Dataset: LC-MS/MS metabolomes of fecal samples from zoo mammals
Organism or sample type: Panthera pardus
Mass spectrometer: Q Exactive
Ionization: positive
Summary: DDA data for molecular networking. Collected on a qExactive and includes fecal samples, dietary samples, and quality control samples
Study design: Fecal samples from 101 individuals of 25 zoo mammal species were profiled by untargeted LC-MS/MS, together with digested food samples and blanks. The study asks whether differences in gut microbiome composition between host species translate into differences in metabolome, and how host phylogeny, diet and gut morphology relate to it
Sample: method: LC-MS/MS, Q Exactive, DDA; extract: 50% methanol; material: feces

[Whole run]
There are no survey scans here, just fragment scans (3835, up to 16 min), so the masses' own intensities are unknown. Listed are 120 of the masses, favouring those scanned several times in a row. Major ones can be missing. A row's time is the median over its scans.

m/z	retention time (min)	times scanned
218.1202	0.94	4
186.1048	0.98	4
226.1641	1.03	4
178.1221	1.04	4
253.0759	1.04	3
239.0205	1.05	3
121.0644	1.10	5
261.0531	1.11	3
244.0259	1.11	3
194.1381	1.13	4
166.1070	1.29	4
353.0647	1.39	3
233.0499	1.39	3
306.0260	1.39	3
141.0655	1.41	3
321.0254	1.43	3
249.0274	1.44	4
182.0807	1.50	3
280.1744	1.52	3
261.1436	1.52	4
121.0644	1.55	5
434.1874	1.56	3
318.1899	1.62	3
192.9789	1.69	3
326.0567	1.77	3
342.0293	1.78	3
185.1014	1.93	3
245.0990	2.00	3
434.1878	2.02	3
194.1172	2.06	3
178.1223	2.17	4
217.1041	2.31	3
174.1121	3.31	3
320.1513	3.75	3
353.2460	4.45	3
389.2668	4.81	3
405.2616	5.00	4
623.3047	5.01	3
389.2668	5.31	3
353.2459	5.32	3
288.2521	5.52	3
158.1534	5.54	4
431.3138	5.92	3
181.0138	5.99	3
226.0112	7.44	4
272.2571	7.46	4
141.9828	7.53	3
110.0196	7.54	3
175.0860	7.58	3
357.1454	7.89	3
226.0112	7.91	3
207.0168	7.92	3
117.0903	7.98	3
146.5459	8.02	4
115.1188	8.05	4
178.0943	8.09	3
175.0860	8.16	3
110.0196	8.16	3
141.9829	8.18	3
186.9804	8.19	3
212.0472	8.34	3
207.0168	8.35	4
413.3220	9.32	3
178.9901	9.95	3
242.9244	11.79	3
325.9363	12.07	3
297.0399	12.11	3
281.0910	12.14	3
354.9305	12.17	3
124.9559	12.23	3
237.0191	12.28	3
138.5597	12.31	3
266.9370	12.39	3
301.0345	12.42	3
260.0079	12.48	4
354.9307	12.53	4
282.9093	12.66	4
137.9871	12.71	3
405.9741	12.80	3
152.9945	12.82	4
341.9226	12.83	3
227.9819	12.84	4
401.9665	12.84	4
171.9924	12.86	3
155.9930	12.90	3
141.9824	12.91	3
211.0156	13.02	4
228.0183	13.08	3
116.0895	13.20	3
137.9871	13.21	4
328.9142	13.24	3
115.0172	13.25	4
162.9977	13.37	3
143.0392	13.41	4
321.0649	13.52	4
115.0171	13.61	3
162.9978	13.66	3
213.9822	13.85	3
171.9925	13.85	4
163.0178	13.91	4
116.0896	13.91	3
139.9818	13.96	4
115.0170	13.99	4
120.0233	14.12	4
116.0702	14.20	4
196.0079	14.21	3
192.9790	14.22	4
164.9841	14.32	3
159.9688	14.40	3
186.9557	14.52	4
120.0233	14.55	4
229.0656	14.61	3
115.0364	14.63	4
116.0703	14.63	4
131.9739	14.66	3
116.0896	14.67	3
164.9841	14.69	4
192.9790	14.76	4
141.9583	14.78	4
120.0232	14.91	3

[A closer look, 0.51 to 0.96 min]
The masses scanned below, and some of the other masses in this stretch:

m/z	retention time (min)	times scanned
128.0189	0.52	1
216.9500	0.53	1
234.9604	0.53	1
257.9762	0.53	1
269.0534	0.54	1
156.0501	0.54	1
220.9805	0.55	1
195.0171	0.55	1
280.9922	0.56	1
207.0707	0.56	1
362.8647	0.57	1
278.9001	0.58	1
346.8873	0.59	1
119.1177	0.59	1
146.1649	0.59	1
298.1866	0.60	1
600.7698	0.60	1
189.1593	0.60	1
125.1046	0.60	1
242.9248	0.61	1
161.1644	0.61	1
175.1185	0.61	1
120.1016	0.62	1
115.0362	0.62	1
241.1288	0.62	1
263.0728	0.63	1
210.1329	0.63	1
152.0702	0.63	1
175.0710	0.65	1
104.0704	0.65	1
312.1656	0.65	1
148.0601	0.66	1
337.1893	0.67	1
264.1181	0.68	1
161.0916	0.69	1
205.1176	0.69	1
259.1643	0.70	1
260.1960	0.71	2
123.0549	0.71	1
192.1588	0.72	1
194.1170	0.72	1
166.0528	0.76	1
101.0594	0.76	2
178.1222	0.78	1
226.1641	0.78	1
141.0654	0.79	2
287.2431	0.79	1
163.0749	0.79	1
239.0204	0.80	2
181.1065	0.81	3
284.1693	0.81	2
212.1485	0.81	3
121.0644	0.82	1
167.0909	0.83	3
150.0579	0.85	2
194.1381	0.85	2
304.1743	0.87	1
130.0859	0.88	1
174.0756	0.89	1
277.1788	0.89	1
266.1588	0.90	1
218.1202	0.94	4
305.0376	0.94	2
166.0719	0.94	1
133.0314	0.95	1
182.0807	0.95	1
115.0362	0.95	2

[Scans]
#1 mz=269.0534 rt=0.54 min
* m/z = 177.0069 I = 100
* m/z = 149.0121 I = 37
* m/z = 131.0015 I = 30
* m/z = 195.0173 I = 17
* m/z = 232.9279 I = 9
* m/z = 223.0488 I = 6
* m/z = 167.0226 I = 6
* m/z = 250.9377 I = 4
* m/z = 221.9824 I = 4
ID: Reads as metal adduct ion.

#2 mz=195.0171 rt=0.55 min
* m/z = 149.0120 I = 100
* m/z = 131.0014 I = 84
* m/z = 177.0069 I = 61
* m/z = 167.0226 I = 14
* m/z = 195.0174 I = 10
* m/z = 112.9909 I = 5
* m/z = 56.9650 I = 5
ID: Reads as metal adduct ion.

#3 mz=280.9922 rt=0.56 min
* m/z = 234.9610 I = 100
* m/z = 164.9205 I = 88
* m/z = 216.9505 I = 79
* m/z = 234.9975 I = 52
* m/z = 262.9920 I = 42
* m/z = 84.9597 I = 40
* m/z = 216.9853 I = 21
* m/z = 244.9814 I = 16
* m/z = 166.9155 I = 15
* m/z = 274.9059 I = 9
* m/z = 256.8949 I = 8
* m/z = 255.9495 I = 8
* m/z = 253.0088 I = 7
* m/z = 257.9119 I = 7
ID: Reads as inorganic or metal-containing ion.

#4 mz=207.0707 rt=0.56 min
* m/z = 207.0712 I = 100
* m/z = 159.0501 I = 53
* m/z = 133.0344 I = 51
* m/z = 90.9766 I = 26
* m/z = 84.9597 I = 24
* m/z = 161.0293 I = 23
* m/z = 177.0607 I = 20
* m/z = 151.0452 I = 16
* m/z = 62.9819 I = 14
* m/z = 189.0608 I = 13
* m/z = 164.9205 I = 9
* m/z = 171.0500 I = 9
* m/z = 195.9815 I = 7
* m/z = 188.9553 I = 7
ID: Losses from the precursor: H2O to 189.0608, CH2O to 177.0607, 2 H2O to 171.0500, C2H6O to 161.0293.

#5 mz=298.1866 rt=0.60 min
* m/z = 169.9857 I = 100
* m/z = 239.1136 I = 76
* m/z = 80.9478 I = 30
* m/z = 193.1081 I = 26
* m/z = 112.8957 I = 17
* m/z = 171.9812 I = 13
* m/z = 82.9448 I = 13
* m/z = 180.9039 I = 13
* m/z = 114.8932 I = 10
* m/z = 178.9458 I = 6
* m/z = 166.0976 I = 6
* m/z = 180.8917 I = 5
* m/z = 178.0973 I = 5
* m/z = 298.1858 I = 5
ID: Losses from the precursor: C3H9N to 239.1136. Fragments with one fitting formula: 166.0976 C8H12N3O+.

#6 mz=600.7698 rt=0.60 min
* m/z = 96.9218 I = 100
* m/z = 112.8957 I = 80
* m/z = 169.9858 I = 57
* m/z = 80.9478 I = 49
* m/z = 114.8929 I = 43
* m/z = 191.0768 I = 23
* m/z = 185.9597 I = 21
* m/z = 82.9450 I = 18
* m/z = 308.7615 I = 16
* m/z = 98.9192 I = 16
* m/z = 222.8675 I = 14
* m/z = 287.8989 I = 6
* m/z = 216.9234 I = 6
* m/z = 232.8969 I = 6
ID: Reads as inorganic or metal-containing ion.

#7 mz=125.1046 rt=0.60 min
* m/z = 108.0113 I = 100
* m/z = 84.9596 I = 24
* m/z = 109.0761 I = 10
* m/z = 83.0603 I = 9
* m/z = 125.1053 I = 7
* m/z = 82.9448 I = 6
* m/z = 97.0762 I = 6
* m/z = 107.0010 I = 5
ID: No annotation.

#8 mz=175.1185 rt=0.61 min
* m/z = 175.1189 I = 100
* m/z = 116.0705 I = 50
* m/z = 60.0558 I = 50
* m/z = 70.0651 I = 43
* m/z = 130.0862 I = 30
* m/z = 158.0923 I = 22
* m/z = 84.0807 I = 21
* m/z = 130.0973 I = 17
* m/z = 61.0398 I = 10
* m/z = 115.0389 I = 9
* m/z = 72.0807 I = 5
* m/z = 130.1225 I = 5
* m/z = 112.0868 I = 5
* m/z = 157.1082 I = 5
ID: C6H14N4O2, [M+H]+: Arginine or an isomer (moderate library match). N=C(N)NCCCC(N)C(=O)O.
Peak assignments: m/z 70.0651 C4H8N+; m/z 72.0807 C4H10N+; m/z 112.0868 C5H10N3+ (CH5NO2 lost); m/z 116.0705 C5H10NO2+ (CH5N3 lost); m/z 130.0973 C5H12N3O+ (CH3NO lost); m/z 157.1082 C6H13N4O+ (H2O lost); m/z 158.0923 C6H12N3O2+ (NH3 lost); m/z 175.1189 precursor

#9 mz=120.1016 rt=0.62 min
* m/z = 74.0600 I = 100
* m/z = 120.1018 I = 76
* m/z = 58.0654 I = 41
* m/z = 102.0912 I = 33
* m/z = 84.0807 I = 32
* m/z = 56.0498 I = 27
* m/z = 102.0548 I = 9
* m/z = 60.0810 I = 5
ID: Likely formula C5H13NO2 ([M+H]+, ion C5H14NO2+).
Structure candidates for C5H13NO2 [M+H]+, most likely first: 3-(ethylamino)propane-1,2-diol, CCNCC(O)CO: 16%; other: 84%
Peak assignments: m/z 56.0498 C3H6N+; m/z 58.0654 C3H8N+ (C2H6O2 lost); m/z 60.0810 C3H10N+ (C2H4O2 lost); m/z 74.0600 C3H8NO+ (C2H6O lost); m/z 84.0807 C5H10N+ (2 H2O lost); m/z 102.0912 C5H12NO+ (H2O lost); m/z 120.1018 precursor

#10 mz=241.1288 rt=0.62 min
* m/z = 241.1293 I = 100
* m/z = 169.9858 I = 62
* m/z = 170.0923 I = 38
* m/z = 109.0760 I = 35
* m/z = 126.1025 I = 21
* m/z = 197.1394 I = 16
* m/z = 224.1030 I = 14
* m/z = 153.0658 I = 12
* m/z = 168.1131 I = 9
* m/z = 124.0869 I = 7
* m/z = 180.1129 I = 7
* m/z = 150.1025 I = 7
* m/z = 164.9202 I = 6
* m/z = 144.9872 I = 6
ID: Likely Anserine, Cn1cncc1CC(NC(=O)CCN)C(=O)O (C10H16N4O3, [M+H]+).
Structure candidates for C10H16N4O3 [M+H]+, most likely first: Anserine, Cn1cncc1CC(NC(=O)CCN)C(=O)O: 77%; Balenine, Cn1cnc(CC(NC(=O)CCN)C(=O)O)c1: 4%; other: 19%
Peak assignments: m/z 109.0760 C6H9N2+; m/z 124.0869 C6H10N3+; m/z 126.1025 C6H12N3+; m/z 150.1025 C8H12N3+ (C2H5NO3 lost); m/z 153.0658 C7H9N2O2+ from *C(Cc1cncn1C)C(=O)O; m/z 168.1131 C8H14N3O+ (C2H3NO2 lost); m/z 170.0923 C7H12N3O2+ from *NC(Cc1cncn1C)C(=O)O; m/z 180.1129 C9H14N3O+ (CH3NO2 lost); m/z 197.1394 C9H17N4O+ (CO2 lost); m/z 224.1030 C10H14N3O3+ (NH3 lost); m/z 241.1293 precursor

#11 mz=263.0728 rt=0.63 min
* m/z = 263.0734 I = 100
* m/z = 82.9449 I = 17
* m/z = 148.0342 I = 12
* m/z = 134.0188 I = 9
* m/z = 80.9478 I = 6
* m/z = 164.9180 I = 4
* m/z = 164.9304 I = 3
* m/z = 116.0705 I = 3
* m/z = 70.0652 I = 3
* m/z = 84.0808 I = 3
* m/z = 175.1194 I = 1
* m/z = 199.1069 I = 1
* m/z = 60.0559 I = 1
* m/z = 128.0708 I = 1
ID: No confident match or formula.

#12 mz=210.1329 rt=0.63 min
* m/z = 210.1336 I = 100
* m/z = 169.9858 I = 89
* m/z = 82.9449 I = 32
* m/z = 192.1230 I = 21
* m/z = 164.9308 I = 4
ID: Ion formula probably C8H20NO5+. Another ion of the same compound would help confirm this.

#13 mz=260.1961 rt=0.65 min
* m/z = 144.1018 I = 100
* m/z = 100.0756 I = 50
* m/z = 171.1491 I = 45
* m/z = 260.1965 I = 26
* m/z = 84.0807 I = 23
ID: Likely formula C12H25N3O3 ([M+H]+, ion C12H26N3O3+).
Structure candidates for C12H25N3O3 [M+H]+, most likely first: CC(=O)NCCCNCCCCNCCC(=O)O (in silico): 22%; other: 78%
Peak assignments: m/z 84.0807 C5H10N+; m/z 100.0756 C5H10NO+; m/z 144.1018 C7H14NO2+; m/z 171.1491 C9H19N2O+ (C3H7NO2 lost); m/z 260.1965 precursor

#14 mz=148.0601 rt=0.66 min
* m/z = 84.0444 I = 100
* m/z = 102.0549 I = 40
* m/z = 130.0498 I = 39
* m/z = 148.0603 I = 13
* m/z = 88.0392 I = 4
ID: [M+H]+, C5H9NO4, NC(CCC(=O)O)C(=O)O, glutamic acid [level 2].
Peak assignments: m/z 84.0444 C4H6NO+ (CH2O2 + H2O lost); m/z 102.0549 C4H8NO2+ (CH2O2 lost); m/z 130.0498 C5H8NO3+ (H2O lost); m/z 148.0603 precursor

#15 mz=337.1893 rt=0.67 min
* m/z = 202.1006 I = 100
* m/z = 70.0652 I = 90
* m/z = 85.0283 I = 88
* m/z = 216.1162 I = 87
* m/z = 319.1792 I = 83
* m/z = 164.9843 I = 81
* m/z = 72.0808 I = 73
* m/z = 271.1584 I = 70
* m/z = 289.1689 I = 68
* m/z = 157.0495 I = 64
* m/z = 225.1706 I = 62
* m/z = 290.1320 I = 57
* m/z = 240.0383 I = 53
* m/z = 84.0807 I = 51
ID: Losses from the precursor: H2O to 319.1792. Fragments with one fitting formula: 85.0283 C4H5O2+, 84.0807 C5H10N+, 72.0808 C4H10N+, 70.0652 C4H8N+. Often a marker: 84.0807 (lysine or pipecolate immonium), 70.0652 (proline immonium); isomers are possible.

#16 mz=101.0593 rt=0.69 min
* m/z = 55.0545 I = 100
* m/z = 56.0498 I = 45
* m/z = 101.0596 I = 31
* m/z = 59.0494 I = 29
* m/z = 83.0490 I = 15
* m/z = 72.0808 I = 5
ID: Likely formula C5H8O2 ([M+H]+, ion C5H9O2+).
Structure candidates for C5H8O2 [M+H]+, most likely first: 5-valerolactone, O=C1CCCCO1: 44%; Gamma-Valerolactone, CC1CCC(=O)O1: 5%; other: 51%
Peak assignments: m/z 55.0545 C4H7+ (CH2O2 lost); m/z 59.0494 C3H7O+ (C2H2O lost); m/z 83.0490 C5H7O+ (H2O lost); m/z 101.0596 precursor

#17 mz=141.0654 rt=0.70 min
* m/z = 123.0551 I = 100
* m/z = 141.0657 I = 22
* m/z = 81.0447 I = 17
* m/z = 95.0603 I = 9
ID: [M+H]+ of C6H8N2O2; best candidate, uncertain: imidazole propionate, O=C(O)CCc1c[nH]cn1.
Structure candidates for C6H8N2O2 [M+H]+, most likely first: imidazole propionate, O=C(O)CCc1c[nH]cn1: 53%; 2-(1,2-dihydropyrazin-2-yl)acetic acid, O=C(O)CC1C=NC=CN1: 5%; other: 42%
Peak assignments: m/z 81.0447 C4H5N2+ (C2H4O2 lost); m/z 95.0603 C5H7N2+ (CH2O2 lost); m/z 123.0551 C6H7N2O+ (H2O lost); m/z 141.0657 precursor

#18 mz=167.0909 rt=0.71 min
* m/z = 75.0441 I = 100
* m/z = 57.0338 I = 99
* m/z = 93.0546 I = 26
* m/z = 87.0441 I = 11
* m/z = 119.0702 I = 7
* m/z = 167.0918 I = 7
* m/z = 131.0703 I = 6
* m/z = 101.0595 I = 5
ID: Likely Diglycerol, OCC(O)COCC(O)CO (C6H14O5, [M+H]+).
Structure candidates for C6H14O5 [M+H]+, most likely first: Diglycerol, OCC(O)COCC(O)CO: 74%; other: 26%
Peak assignments: m/z 57.0338 C3H5O+; m/z 75.0441 C3H7O2+ (C3H8O3 lost); m/z 87.0441 C4H7O2+; m/z 93.0546 C3H9O3+ (C3H6O2 lost); m/z 101.0595 C5H9O2+; m/z 119.0702 C5H11O3+ (CH4O2 lost); m/z 131.0703 C6H11O3+ (2 H2O lost); m/z 167.0918 precursor

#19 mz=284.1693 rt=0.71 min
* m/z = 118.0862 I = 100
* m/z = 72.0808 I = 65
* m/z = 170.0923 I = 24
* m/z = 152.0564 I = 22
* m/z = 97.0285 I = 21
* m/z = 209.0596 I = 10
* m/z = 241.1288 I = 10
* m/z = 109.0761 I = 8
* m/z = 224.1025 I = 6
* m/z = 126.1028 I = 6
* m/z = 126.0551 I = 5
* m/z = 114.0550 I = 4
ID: Ion formula probably C11H26NO7+. This spectrum alone may not be enough to confirm it.
Peak assignments: m/z 97.0285 C5H5O2+; m/z 241.1288 C9H21O7+ (C2H5N lost)

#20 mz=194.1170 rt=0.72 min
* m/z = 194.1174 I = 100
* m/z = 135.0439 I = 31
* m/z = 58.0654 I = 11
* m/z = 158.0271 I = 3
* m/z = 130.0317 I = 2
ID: Likely formula C11H15NO2 ([M+H]+, ion C11H16NO2+).
Structure candidates for C11H15NO2 [M+H]+, most likely first: 1,3-Benzodioxolylbutanamine, CCC(N)Cc1ccc2c(c1)OCO2: 16%; 3-[[ethyl(methyl)amino]methyl]benzoic acid, CCN(C)Cc1cccc(C(=O)O)c1: 3%; CNC(C)Cc1cccc(C(=O)O)c1 (in silico): 3%; other: 78%
Peak assignments: m/z 58.0654 C3H8N+; m/z 135.0439 C8H7O2+ (C3H9N lost); m/z 194.1174 precursor

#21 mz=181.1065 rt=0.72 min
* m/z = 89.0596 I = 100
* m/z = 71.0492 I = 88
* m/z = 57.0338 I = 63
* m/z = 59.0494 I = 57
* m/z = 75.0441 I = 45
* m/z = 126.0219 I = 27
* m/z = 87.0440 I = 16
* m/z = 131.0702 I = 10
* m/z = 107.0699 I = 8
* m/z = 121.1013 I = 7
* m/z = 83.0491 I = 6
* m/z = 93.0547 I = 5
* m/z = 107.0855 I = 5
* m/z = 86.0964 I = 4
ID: Likely formula C7H16O5 ([M+H]+, ion C7H17O5+).
Structure candidates for C7H16O5 [M+H]+, most likely first: 3-(2-hydroxy-3-methoxypropoxy)propane-1,2-diol, COCC(O)COCC(O)CO: 7%; 3-[(2S)-3-hydroxy-2-methoxypropoxy]propane-1,2-diol, COC(CO)COCC(O)CO: 4%; other: 89%
Peak assignments: m/z 57.0338 C3H5O+; m/z 59.0494 C3H7O+; m/z 71.0492 C4H7O+; m/z 75.0441 C3H7O2+; m/z 83.0491 C5H7O+; m/z 87.0440 C4H7O2+; m/z 89.0596 C4H9O2+ (C3H8O3 lost); m/z 93.0547 C3H9O3+ (C4H8O2 lost); m/z 107.0699 C4H11O3+ (C3H6O2 lost); m/z 131.0702 C6H11O3+

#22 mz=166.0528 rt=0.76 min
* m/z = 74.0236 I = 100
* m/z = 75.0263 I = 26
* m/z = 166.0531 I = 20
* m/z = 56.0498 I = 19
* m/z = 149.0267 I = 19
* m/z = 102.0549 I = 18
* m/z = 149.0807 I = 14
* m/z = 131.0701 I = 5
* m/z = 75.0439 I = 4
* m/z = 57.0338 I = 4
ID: Methionine sulfoxide, C5H11NO3S, [M+H]+, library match (level 2). SMILES CS(=O)CCC(N)C(=O)O A positional isomer or stereoisomer could give the same spectrum.
Peak assignments: m/z 56.0498 C3H6N+; m/z 74.0236 C2H4NO2+ (C3H8OS lost); m/z 102.0549 C4H8NO2+ from *CCC(N)C(=O)O; m/z 149.0267 C5H9O3S+ (NH3 lost); m/z 166.0531 precursor

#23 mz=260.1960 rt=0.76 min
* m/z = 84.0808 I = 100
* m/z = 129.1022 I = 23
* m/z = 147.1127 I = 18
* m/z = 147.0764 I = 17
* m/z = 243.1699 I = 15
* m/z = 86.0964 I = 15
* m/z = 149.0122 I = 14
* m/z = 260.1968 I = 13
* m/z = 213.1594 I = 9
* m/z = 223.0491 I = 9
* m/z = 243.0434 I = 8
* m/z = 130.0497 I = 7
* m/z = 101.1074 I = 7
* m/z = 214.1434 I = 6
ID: Likely formula C12H25N3O3 ([M+H]+, ion C12H26N3O3+).
Peak assignments: m/z 84.0808 C5H10N+; m/z 86.0964 C5H12N+; m/z 101.1074 C5H13N2+; m/z 129.1022 C6H13N2O+; m/z 130.0497 C5H8NO3+; m/z 147.0764 C5H11N2O3+; m/z 147.1127 C6H15N2O2+; m/z 213.1594 C11H21N2O2+ (CH5NO lost); m/z 214.1434 C11H20NO3+ (CH6N2 lost); m/z 243.1699 C12H23N2O3+ (NH3 lost); m/z 260.1968 precursor

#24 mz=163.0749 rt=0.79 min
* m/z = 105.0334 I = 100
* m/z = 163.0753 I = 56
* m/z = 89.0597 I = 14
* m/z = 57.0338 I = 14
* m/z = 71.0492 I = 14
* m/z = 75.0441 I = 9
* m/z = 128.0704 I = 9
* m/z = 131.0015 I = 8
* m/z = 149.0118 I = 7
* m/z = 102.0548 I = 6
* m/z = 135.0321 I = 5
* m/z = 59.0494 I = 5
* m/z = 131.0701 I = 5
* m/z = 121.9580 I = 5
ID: The ion is C10H11O2+.
Structure candidates for C10H10O2 [M+H]+, most likely first: Benzoylacetone, CC(=O)CC(=O)c1ccccc1: 35%; Allyl benzoate, C=CCOC(=O)c1ccccc1: 15%; other: 50%
Peak assignments: m/z 57.0338 C3H5O+; m/z 59.0494 C3H7O+; m/z 71.0492 C4H7O+ (C6H4O lost); m/z 75.0441 C3H7O2+ (C7H4 lost); m/z 105.0334 C7H5O+ (C3H6O lost); m/z 163.0753 precursor

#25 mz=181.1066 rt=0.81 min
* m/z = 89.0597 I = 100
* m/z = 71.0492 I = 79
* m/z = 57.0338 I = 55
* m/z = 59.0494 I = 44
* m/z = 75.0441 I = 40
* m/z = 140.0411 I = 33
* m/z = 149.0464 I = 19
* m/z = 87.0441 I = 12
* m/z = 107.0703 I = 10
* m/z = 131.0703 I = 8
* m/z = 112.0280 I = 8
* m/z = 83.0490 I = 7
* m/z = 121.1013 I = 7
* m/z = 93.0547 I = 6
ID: Likely formula C7H16O5 ([M+H]+, ion C7H17O5+).
Structure candidates for C7H16O5 [M+H]+, most likely first: 3-(2-hydroxy-3-methoxypropoxy)propane-1,2-diol, COCC(O)COCC(O)CO: 11%; 3-[(2S)-3-hydroxy-2-methoxypropoxy]propane-1,2-diol, COC(CO)COCC(O)CO: 8%; COCC(CO)OC(CO)CO (in silico): 3%; other: 78%
Peak assignments: m/z 57.0338 C3H5O+; m/z 59.0494 C3H7O+; m/z 71.0492 C4H7O+; m/z 75.0441 C3H7O2+; m/z 83.0490 C5H7O+; m/z 87.0441 C4H7O2+; m/z 89.0597 C4H9O2+ (C3H8O3 lost); m/z 93.0547 C3H9O3+ (C4H8O2 lost); m/z 107.0703 C4H11O3+ (C3H6O2 lost); m/z 131.0703 C6H11O3+

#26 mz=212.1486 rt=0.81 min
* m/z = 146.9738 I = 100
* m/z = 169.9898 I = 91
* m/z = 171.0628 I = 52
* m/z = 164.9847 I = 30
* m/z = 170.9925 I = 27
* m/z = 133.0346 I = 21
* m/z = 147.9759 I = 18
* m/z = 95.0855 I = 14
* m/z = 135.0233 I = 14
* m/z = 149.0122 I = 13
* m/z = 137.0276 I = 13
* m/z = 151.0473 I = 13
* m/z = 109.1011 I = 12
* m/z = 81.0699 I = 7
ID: Ion formula probably C8H22NO5+. Another ion of the same compound would help confirm this. Much of the strong signal is not assigned to this ion.

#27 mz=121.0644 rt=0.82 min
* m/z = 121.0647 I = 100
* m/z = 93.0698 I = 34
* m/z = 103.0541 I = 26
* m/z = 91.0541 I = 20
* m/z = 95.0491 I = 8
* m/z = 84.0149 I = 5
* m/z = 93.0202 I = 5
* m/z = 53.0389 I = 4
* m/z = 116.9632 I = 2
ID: The ion is C8H9O+.
Peak assignments: m/z 53.0389 C4H5+ (C4H4O lost); m/z 91.0541 C7H7+ (CH2O lost); m/z 93.0698 C7H9+ (CO lost); m/z 95.0491 C6H7O+ (C2H2 lost); m/z 103.0541 C8H7+ (H2O lost); m/z 121.0647 precursor

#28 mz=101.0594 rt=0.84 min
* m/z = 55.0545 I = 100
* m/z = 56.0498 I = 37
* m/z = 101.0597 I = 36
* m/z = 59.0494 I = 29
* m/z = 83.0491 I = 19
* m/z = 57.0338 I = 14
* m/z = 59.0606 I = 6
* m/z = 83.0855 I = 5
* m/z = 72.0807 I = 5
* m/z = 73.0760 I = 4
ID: Likely formula C5H8O2 ([M+H]+, ion C5H9O2+).
Structure candidates for C5H8O2 [M+H]+, most likely first: 5-valerolactone, O=C1CCCCO1: 48%; 4-pentenoic acid, C=CCCC(=O)O: 5%; Gamma-Valerolactone, CC1CCC(=O)O1: 5%; Glutaraldehyde, O=CCCCC=O: 3%; other: 39%
Peak assignments: m/z 55.0545 C4H7+ (CH2O2 lost); m/z 57.0338 C3H5O+ (C2H4O lost); m/z 59.0494 C3H7O+ (C2H2O lost); m/z 83.0491 C5H7O+ (H2O lost); m/z 101.0597 precursor

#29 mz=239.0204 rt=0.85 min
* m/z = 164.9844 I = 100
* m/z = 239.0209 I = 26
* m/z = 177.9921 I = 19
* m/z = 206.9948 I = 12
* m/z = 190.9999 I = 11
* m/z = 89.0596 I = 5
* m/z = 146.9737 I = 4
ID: Probably not a sample metabolite as such: iron adduct ion, FeC6H15O6+.

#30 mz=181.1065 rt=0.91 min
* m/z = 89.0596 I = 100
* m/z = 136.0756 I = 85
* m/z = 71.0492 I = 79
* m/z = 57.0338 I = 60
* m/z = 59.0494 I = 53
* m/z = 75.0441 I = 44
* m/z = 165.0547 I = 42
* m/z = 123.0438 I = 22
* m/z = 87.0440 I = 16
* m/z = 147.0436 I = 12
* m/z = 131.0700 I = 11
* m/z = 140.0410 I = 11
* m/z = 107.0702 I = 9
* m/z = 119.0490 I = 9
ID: Likely formula C7H16O5 ([M+H]+, ion C7H17O5+).
Structure candidates for C7H16O5 [M+H]+, most likely first: 3-(2-hydroxy-3-methoxypropoxy)propane-1,2-diol, COCC(O)COCC(O)CO: 11%; 3-[(2S)-3-hydroxy-2-methoxypropoxy]propane-1,2-diol, COC(CO)COCC(O)CO: 8%; COCC(CO)OC(CO)CO (in silico): 3%; other: 78%
Peak assignments: m/z 57.0338 C3H5O+; m/z 59.0494 C3H7O+; m/z 71.0492 C4H7O+; m/z 75.0441 C3H7O2+; m/z 87.0440 C4H7O2+; m/z 89.0596 C4H9O2+ (C3H8O3 lost); m/z 107.0702 C4H11O3+ (C3H6O2 lost); m/z 131.0700 C6H11O3+

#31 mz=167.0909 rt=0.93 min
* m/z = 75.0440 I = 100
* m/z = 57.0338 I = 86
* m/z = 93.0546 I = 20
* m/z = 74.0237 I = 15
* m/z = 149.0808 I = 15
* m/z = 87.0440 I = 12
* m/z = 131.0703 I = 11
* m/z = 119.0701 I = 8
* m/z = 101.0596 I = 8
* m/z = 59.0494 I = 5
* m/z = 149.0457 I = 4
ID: Likely formula C6H14O5 ([M+H]+, ion C6H15O5+).
Structure candidates for C6H14O5 [M+H]+, most likely first: Diglycerol, OCC(O)COCC(O)CO: 48%; other: 52%
Peak assignments: m/z 57.0338 C3H5O+; m/z 59.0494 C3H7O+; m/z 75.0440 C3H7O2+ (C3H8O3 lost); m/z 87.0440 C4H7O2+; m/z 93.0546 C3H9O3+ (C3H6O2 lost); m/z 101.0596 C5H9O2+; m/z 119.0701 C5H11O3+ (CH4O2 lost); m/z 131.0703 C6H11O3+ (2 H2O lost); m/z 149.0808 C6H13O4+ (H2O lost)

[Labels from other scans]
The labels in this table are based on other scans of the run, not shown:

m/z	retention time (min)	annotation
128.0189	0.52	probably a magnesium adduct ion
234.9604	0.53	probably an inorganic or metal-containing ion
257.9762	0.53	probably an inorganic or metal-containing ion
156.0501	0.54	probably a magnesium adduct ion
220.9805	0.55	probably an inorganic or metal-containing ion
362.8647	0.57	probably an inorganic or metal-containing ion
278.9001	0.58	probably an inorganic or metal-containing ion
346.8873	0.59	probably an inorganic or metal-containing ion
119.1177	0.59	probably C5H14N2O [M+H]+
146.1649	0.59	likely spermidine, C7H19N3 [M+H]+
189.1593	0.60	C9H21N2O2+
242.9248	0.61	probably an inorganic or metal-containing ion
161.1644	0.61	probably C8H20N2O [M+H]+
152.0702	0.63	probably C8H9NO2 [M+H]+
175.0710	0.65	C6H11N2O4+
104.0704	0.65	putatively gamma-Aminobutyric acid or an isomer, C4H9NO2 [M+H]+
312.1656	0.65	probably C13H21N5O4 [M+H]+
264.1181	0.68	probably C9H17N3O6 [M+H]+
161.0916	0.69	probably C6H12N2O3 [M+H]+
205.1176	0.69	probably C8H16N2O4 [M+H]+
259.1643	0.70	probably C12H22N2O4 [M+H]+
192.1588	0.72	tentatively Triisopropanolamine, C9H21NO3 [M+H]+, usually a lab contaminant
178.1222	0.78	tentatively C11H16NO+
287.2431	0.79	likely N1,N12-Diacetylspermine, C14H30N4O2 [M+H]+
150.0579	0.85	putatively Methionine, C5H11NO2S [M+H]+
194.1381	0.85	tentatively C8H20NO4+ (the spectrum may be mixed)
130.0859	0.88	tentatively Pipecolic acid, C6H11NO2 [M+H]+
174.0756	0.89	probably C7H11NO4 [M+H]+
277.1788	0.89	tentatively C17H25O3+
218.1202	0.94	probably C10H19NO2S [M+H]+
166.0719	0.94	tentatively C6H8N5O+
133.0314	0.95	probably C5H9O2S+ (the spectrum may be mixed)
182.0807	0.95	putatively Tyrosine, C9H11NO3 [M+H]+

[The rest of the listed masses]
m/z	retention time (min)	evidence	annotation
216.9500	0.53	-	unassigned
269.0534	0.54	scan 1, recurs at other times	probably a metal adduct ion (perhaps background, or a peak's tail)
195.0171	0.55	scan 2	probably a metal adduct ion
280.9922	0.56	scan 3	probably an inorganic or metal-containing ion
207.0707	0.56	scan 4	unassigned
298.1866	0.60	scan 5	unassigned
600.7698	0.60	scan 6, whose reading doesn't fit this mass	unassigned
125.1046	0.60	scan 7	unassigned
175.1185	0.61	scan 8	tentatively Arginine or an isomer, C6H14N4O2 [M+H]+
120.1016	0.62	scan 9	probably C5H13NO2 [M+H]+
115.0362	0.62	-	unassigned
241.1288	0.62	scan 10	likely Anserine, C10H16N4O3 [M+H]+
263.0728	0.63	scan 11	unassigned
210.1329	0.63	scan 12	tentatively C8H20NO5+
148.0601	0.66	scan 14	putatively glutamic acid, C5H9NO4 [M+H]+
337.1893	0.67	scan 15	unassigned
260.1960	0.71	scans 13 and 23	probably C12H25N3O3 [M+H]+
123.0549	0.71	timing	probably [M+H-H2O]+ of the molecule that gives 141.0654 (tentatively imidazole propionate)
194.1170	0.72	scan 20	probably C11H15NO2 [M+H]+
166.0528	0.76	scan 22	putatively Methionine sulfoxide, C5H11NO3S [M+H]+
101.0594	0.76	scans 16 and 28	probably C5H8O2 [M+H]+
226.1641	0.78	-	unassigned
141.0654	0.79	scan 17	tentatively imidazole propionate, C6H8N2O2 [M+H]+
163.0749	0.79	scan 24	C10H11O2+
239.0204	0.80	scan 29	probably an iron adduct ion
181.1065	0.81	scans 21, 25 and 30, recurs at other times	probably C7H16O5 [M+H]+ (perhaps background, or a peak's tail)
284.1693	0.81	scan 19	tentatively C11H26NO7+
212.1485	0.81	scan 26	tentatively C8H22NO5+ (the spectrum may be mixed)
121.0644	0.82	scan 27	C8H9O+
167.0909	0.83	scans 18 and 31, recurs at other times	likely Diglycerol, C6H14O5 [M+H]+ (perhaps background, or a peak's tail)
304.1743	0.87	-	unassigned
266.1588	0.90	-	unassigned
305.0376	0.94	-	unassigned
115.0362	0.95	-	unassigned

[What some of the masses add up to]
- At 0.79 min, 2 masses probably come from one molecule, tentatively imidazole propionate (C6H8N2O2): 141.0654 [M+H]+ and 123.0549 [M+H-H2O]+.